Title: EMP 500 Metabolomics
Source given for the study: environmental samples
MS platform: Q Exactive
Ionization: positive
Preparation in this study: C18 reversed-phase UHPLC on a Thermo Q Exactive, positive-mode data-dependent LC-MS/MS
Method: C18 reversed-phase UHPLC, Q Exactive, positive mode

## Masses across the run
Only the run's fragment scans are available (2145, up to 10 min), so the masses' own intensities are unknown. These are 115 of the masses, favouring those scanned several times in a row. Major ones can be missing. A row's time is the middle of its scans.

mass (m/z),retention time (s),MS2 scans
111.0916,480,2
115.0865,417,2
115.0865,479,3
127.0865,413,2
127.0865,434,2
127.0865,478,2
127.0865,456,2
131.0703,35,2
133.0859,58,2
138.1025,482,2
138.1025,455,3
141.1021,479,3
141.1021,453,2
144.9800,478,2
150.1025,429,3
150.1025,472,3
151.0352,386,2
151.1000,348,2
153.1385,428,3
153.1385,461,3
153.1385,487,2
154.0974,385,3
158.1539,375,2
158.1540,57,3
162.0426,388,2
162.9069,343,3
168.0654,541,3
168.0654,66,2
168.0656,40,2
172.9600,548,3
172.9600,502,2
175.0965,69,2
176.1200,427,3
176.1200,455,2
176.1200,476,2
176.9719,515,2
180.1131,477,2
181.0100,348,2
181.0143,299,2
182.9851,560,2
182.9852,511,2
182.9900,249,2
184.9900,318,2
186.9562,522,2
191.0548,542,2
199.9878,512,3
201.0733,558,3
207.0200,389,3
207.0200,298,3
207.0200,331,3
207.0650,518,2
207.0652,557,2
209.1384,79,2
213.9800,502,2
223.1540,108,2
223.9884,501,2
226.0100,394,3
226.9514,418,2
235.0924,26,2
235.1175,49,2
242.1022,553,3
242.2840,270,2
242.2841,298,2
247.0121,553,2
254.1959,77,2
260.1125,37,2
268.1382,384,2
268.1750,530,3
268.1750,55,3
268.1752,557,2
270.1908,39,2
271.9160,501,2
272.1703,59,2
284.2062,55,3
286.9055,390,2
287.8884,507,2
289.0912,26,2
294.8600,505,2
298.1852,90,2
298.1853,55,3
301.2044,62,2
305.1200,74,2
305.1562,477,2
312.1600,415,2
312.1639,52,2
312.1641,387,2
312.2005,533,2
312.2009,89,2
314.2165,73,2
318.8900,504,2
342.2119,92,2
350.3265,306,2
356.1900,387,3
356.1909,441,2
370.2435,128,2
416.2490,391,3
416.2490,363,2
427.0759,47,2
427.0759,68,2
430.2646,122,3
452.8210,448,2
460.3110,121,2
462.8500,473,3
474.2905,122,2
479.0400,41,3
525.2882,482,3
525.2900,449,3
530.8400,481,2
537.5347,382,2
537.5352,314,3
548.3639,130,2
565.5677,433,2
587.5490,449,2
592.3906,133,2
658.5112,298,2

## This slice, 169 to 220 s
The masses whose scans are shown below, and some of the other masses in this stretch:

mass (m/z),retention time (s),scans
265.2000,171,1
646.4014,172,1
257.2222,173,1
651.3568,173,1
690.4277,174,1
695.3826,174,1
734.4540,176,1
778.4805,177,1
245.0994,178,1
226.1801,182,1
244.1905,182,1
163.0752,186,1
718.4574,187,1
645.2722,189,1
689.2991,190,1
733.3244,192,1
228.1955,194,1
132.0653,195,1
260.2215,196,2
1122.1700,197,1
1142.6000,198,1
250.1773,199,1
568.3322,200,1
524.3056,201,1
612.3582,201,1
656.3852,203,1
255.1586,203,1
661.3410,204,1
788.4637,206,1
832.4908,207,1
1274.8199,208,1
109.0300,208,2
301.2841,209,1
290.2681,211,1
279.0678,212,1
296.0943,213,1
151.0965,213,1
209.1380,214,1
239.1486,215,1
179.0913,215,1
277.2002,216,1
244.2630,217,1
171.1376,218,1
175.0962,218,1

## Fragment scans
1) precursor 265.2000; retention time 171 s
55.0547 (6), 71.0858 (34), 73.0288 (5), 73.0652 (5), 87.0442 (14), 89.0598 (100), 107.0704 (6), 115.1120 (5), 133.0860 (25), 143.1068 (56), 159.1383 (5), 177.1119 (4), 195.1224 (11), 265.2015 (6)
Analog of Tetraethyleneglycol monobutyl ether (CCCCOCCOCCOCCOCCO); mass difference +14.0157, +CH2. Likely C13H28O5, observed as [M+H]+. The link is tentative.
Assigned peaks:
- 55.0547: C4H7+
- 71.0858: C5H11+
- 73.0652: C4H9O+
- 87.0442: C4H7O2+
- 89.0598: C4H9O2+
- 107.0704: C4H11O3+
- 115.1120: C7H15O+
- 159.1383: C9H19O2+
- 177.1119: C8H17O4+ (loss of C5H12O)
- 195.1224: C8H19O5+ (loss of C5H10)
- 265.2015: C13H29O5+ (precursor)

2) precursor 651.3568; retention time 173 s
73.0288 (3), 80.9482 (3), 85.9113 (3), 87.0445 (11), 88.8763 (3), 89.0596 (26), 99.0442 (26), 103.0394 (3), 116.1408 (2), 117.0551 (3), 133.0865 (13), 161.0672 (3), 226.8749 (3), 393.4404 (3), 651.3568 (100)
C29H56NaO14+; most likely C29H56O14 as [M+Na]+. No structure assigned. Another ion of the same compound would help confirm this.
Assigned peaks:
- 73.0288: C3H5O2+
- 87.0445: C4H7O2+
- 89.0596: C4H9O2+
- 99.0442: C5H7O2+
- 103.0394: C4H7O3+
- 117.0551: C5H9O3+
- 651.3568: C29H56NaO14+ (precursor)

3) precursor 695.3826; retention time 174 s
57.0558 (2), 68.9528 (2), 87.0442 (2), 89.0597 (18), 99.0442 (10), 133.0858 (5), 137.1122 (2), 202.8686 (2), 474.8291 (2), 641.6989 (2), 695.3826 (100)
C31H60NaO15+; most likely C31H60O15 as [M+Na]+. No structure assigned. Another ion of the same compound would help confirm this.
Assigned peaks:
- 87.0442: C4H7O2+
- 89.0597: C4H9O2+
- 99.0442: C5H7O2+
- 695.3826: C31H60NaO15+ (precursor)

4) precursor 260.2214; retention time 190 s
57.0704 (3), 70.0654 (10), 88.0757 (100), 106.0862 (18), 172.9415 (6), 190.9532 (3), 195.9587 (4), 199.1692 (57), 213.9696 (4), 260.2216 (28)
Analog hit: Lauryl diethanolamide | CCCCCCCCCCCC(=O)N(CCO)CCO | [M+H]+ | delta -28.0313 | -C2H4. Likely C14H29NO3, observed as [M+H]+. Reads as C2H4 fewer (chain two carbons shorter). The formula is firmer than the structure.
Assigned peaks:
- 57.0704: C4H9+
- 70.0654: C4H8N+
- 88.0757: C4H10NO+
- 106.0862: C4H12NO2+
- 199.1692: C12H23O2+ (loss of C2H7NO)
- 260.2216: C14H30NO3+ (precursor)

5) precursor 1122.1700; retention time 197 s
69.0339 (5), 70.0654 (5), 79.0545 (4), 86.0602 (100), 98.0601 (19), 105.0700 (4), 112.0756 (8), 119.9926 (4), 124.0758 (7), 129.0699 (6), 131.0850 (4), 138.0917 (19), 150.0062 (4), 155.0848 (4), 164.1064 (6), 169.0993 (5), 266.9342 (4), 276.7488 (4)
Small ions: 138.0917 C8H12NO+, 129.0699 C10H9+, 124.0758 C7H10NO+, 112.0756 C6H10NO+, 98.0601 C5H8NO+, 86.0602 C4H8NO+, 70.0654 C4H8N+.

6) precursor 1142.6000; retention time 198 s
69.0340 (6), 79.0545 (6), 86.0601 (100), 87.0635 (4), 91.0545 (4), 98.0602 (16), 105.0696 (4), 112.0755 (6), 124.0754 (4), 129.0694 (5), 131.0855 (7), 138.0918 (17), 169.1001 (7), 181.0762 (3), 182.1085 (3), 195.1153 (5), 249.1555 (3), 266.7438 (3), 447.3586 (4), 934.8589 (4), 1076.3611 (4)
Small ions: 138.0918 C8H12NO+, 131.0855 C10H11+, 98.0602 C5H8NO+, 86.0601 C4H8NO+, 79.0545 C6H7+, 69.0340 C4H5O+.

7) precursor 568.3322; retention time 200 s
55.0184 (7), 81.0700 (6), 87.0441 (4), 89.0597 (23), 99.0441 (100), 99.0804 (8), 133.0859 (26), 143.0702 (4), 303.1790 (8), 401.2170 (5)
C26H50NO12+; most likely C26H46O12 as [M+NH4]+. No structure assigned. Class: Carboxylic acids and derivatives.
Assigned peaks:
- 55.0184: C3H3O+
- 81.0700: C6H9+
- 87.0441: C4H7O2+
- 89.0597: C4H9O2+
- 99.0441: C5H7O2+
- 99.0804: C6H11O+
- 303.1790: C15H27O6+

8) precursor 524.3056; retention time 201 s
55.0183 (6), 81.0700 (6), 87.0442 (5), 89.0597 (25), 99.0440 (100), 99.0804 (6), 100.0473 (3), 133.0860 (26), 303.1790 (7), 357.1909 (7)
C24H46NO11+; most likely C24H42O11 as [M+NH4]+. No structure assigned. Class: Organooxygen compounds.
Assigned peaks:
- 55.0183: C3H3O+
- 81.0700: C6H9+
- 87.0442: C4H7O2+
- 89.0597: C4H9O2+
- 99.0440: C5H7O2+
- 99.0804: C6H11O+
- 303.1790: C15H27O6+

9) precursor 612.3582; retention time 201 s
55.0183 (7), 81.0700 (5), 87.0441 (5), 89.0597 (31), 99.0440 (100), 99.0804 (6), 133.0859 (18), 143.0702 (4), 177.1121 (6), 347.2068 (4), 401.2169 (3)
C28H54NO13+; most likely C28H50O13 as [M+NH4]+. No structure assigned. Class: Carboxylic acids and derivatives.
Assigned peaks:
- 55.0183: C3H3O+
- 81.0700: C6H9+
- 87.0441: C4H7O2+
- 89.0597: C4H9O2+
- 99.0440: C5H7O2+
- 99.0804: C6H11O+
- 143.0702: C7H11O3+
- 177.1121: C8H17O4+

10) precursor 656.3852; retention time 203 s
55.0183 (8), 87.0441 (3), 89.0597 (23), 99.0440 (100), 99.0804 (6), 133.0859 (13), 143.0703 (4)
C30H58NO14+; most likely C30H54O14 as [M+NH4]+. No structure assigned. Class: Carboxylic acids and derivatives.
Assigned peaks:
- 55.0183: C3H3O+
- 89.0597: C4H9O2+
- 99.0440: C5H7O2+
- 99.0804: C6H11O+

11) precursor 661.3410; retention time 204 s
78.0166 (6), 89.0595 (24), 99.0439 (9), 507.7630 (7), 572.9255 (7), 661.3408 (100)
Comes out with scan 10, and together they fit one molecule, C30H54O14, as [M+NH4]+ there and [M+Na]+ here. That would make the ion C30H54NaO14+.
Assigned peaks:
- 89.0595: C4H9O2+
- 99.0439: C5H7O2+
- 661.3408: C30H54NaO14+ (precursor)

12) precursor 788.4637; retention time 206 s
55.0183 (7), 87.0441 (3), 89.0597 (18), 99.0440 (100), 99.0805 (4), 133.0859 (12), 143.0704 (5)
C36H70NO17+; most likely C36H66O17 as [M+NH4]+. No structure assigned.
Assigned peaks:
- 55.0183: C3H3O+
- 89.0597: C4H9O2+
- 99.0440: C5H7O2+
- 99.0805: C6H11O+
- 143.0704: C7H11O3+

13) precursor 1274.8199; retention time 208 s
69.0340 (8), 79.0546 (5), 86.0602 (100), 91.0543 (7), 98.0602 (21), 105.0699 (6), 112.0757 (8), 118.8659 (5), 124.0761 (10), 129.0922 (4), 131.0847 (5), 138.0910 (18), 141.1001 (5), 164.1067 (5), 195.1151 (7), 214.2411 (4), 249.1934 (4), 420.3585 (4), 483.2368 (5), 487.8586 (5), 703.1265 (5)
Small ions: 124.0761 C7H10NO+, 112.0757 C6H10NO+, 105.0699 C8H9+, 98.0602 C5H8NO+, 91.0543 C7H7+, 86.0602 C4H8NO+, 79.0546 C6H7+, 69.0340 C4H5O+.

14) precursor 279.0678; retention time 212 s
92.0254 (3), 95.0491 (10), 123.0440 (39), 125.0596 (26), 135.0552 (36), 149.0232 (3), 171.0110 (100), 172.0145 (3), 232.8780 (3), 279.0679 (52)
[M+H]+ of C14H14O4S, probably 1-methoxy-4-(4-methoxyphenyl)sulfonylbenzene, COc1ccc(S(=O)(=O)c2ccc(OC)cc2)cc1. Class: Benzene and substituted derivatives.
Assigned peaks:
- 95.0491: C6H7O+
- 123.0440: C7H7O2+
- 125.0596: C7H9O2+
- 171.0110: C7H7O3S+ (*S(=O)(=O)c1ccc(OC)cc1)
- 279.0679: C14H15O4S+ (precursor)
Structure candidates for C14H14O4S [M+H]+, most likely first:
- 1-methoxy-4-(4-methoxyphenyl)sulfonylbenzene, COc1ccc(S(=O)(=O)c2ccc(OC)cc2)cc1 78%
- something else 22%

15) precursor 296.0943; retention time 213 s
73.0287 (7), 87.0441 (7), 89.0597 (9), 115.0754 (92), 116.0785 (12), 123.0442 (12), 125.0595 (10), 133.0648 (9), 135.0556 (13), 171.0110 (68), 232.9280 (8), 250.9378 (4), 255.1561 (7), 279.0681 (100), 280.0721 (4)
Elutes with scan 14, and the two masses fit one molecule, C14H14O4S, as [M+H]+ there and [M+NH4]+ here. Going by this scan only: Formula candidates: C14H18NO4S+ 0.89. Assuming C14H18NO4S+: assigned ions: 279.0681 C14H15O4S+, 171.0110 C7H7O3S+, 133.0648 C9H9O+, 125.0595 C7H9O2+, 123.0442 C7H7O2+, 115.0754 C6H11O2+, 87.0441 C4H7O2+, 73.0287 C3H5O2+. Mass differences fit NH3 to 279.0681.

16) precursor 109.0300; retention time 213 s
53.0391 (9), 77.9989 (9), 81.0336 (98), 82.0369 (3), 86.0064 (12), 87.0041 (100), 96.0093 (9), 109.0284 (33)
C6H5O2+; most likely C6H4O2 as [M+H]+. No structure assigned.

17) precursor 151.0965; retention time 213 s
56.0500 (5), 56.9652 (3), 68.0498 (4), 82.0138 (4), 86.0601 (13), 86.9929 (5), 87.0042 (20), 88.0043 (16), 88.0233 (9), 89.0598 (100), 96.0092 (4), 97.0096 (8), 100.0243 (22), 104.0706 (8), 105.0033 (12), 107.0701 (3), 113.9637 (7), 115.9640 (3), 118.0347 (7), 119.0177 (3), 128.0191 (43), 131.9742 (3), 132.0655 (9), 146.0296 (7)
[M+H]+ of C6H14O4, probably Triethylene glycol, OCCOCCOCCO. Some main peaks are unassigned, so the spectrum may be mixed.

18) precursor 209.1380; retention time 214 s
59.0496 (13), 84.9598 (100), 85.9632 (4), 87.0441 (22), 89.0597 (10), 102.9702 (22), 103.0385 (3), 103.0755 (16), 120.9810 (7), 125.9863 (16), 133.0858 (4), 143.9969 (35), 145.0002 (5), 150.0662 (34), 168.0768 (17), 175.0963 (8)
The ion is C9H21O5+. Some main peaks are unassigned, so the spectrum may be mixed.

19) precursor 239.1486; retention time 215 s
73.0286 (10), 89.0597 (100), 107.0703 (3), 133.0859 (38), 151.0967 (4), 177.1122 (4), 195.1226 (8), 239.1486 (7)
[M+H]+ of C10H22O6, probably pentaethylene glycol, OCCOCCOCCOCCOCCO. Class: Organooxygen compounds.
Assigned peaks:
- 73.0286: C3H5O2+
- 89.0597: C4H9O2+ (*CCOCCO)
- 195.1226: C8H19O5+ (loss of C2H4O)
- 239.1486: C10H23O6+ (precursor)
Structure candidates for C10H22O6 [M+H]+, most likely first:
- pentaethylene glycol, OCCOCCOCCOCCOCCO 87%
- something else 13%

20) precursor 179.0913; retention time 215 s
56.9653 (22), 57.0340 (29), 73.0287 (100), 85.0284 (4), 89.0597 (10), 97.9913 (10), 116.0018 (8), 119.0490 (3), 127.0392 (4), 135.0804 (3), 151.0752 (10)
Tentative composition C7H15O5+.
Assigned peaks:
- 57.0340: C3H5O+
- 73.0287: C3H5O2+
- 89.0597: C4H9O2+ (loss of C3H6O3)
- 127.0392: C6H7O3+
Structure candidates for C7H14O5 [M+H]+, most likely first:
- 2-[2-(2-hydroxyethoxy)ethoxy]ethyl formate, O=COCCOCCOCCO 40%
- something else 60%

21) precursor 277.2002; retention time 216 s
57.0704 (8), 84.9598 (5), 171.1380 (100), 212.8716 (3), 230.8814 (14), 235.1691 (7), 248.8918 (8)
Formula candidates: C14H29O5+ 0.56. Top candidate: [M+H]+ of C14H28O5. Assuming C14H29O5+: fragment formulas: 171.1380 C10H19O2+, 57.0704 C4H9+.

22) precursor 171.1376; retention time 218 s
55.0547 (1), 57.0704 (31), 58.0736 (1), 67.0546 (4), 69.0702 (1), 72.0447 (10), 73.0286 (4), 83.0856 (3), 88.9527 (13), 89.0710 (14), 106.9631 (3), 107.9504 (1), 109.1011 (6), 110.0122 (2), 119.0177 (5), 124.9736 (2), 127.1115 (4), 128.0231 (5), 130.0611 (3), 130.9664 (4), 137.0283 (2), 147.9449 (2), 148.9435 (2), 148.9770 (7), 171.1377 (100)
The ion is C10H19O2+. A better scan would help confirm this.

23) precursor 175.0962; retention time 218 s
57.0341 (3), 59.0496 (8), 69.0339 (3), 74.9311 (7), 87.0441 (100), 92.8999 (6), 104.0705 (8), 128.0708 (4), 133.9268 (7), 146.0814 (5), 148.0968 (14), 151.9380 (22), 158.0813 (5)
C8H15O4+; most likely C8H14O4 as [M+H]+. No structure assigned.
Assigned peaks:
- 59.0496: C3H7O+
- 87.0441: C4H7O2+ (loss of C4H8O2)
Structure candidates for C8H14O4 [M+H]+, most likely first:
- Fructone, CCOC(=O)CC1(C)OCCO1 35%
- propyl 1,4-dioxane-2-carboxylate, CCCOC(=O)C1COCCO1 13%
- propan-2-yl 1,4-dioxane-2-carboxylate, CC(C)OC(=O)C1COCCO1 4%
- something else 48%

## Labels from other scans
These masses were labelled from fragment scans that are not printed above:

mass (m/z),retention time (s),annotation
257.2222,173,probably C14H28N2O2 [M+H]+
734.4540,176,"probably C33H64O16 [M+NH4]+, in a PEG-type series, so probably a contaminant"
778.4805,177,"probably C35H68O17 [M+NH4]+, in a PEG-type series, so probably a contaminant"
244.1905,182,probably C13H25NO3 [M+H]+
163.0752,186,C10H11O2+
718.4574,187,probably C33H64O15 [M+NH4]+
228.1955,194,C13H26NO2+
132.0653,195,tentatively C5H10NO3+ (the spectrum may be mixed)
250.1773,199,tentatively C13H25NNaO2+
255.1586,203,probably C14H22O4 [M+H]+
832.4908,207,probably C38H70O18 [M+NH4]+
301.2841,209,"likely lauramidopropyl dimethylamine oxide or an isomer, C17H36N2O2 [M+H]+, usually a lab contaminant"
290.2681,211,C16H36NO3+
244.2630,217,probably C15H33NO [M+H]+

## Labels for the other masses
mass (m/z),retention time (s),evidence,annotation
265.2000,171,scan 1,probably C13H28O5 [M+H]+
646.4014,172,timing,probably [M+NH4]+ of the molecule that gives 651.3568 (C29H56O14)
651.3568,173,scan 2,probably C29H56O14 [M+Na]+
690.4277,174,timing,probably [M+NH4]+ of the molecule that gives 695.3826 (C31H60O15)
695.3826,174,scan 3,probably C31H60O15 [M+Na]+
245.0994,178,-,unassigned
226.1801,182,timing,probably [M+H-H2O]+ of the molecule that gives 244.1905 (C13H25NO3)
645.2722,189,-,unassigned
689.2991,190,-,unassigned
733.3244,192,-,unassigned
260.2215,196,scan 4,probably C14H29NO3 [M+H]+
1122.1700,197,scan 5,unassigned
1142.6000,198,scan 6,unassigned
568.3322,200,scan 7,probably C26H46O12 [M+NH4]+
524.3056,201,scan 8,probably C24H42O11 [M+NH4]+
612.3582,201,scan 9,probably C28H50O13 [M+NH4]+
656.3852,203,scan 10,probably C30H54O14 [M+NH4]+
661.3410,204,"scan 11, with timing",probably [M+Na]+ of the molecule that gives 656.3852 (C30H54O14)
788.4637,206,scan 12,probably C36H66O17 [M+NH4]+
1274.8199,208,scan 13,unassigned
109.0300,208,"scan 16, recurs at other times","probably C6H4O2 [M+H]+ (perhaps background, or a peak's tail)"
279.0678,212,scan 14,"likely 1-methoxy-4-(4-methoxyphenyl)sulfonylbenzene, C14H14O4S [M+H]+"
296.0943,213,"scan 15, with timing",probably [M+NH4]+ of the molecule that gives 279.0678 (likely 1-methoxy-4-(4-methoxyphenyl)sulfonylbenzene)
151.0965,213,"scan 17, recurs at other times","likely Triethylene glycol, C6H14O4 [M+H]+ (the spectrum may be mixed), usually a lab contaminant (perhaps background, or a peak's tail)"
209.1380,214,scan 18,probably C9H21O5+ (the spectrum may be mixed)
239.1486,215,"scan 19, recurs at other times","likely pentaethylene glycol, C10H22O6 [M+H]+, usually a lab contaminant (perhaps background, or a peak's tail)"
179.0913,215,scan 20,tentatively C7H15O5+
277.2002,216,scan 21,unassigned
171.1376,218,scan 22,probably C10H19O2+
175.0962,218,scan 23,probably C8H14O4 [M+H]+

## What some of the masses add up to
- At 173 s, 2 masses probably come from one molecule, C29H56O14: 651.3568 [M+Na]+ and 646.4014 [M+NH4]+.
- At 174 s, 2 masses probably come from one molecule, C31H60O15: 695.3826 [M+Na]+ and 690.4277 [M+NH4]+.
- At 182 s, 2 masses probably come from one molecule, C13H25NO3: 244.1905 [M+H]+ and 226.1801 [M+H-H2O]+.
- At 203 s, 2 masses probably come from one molecule, C30H54O14: 656.3852 [M+NH4]+ and 661.3410 [M+Na]+.
- At 212 s, 2 masses probably come from one molecule, likely 1-methoxy-4-(4-methoxyphenyl)sulfonylbenzene (C14H14O4S): 279.0678 [M+H]+ and 296.0943 [M+NH4]+.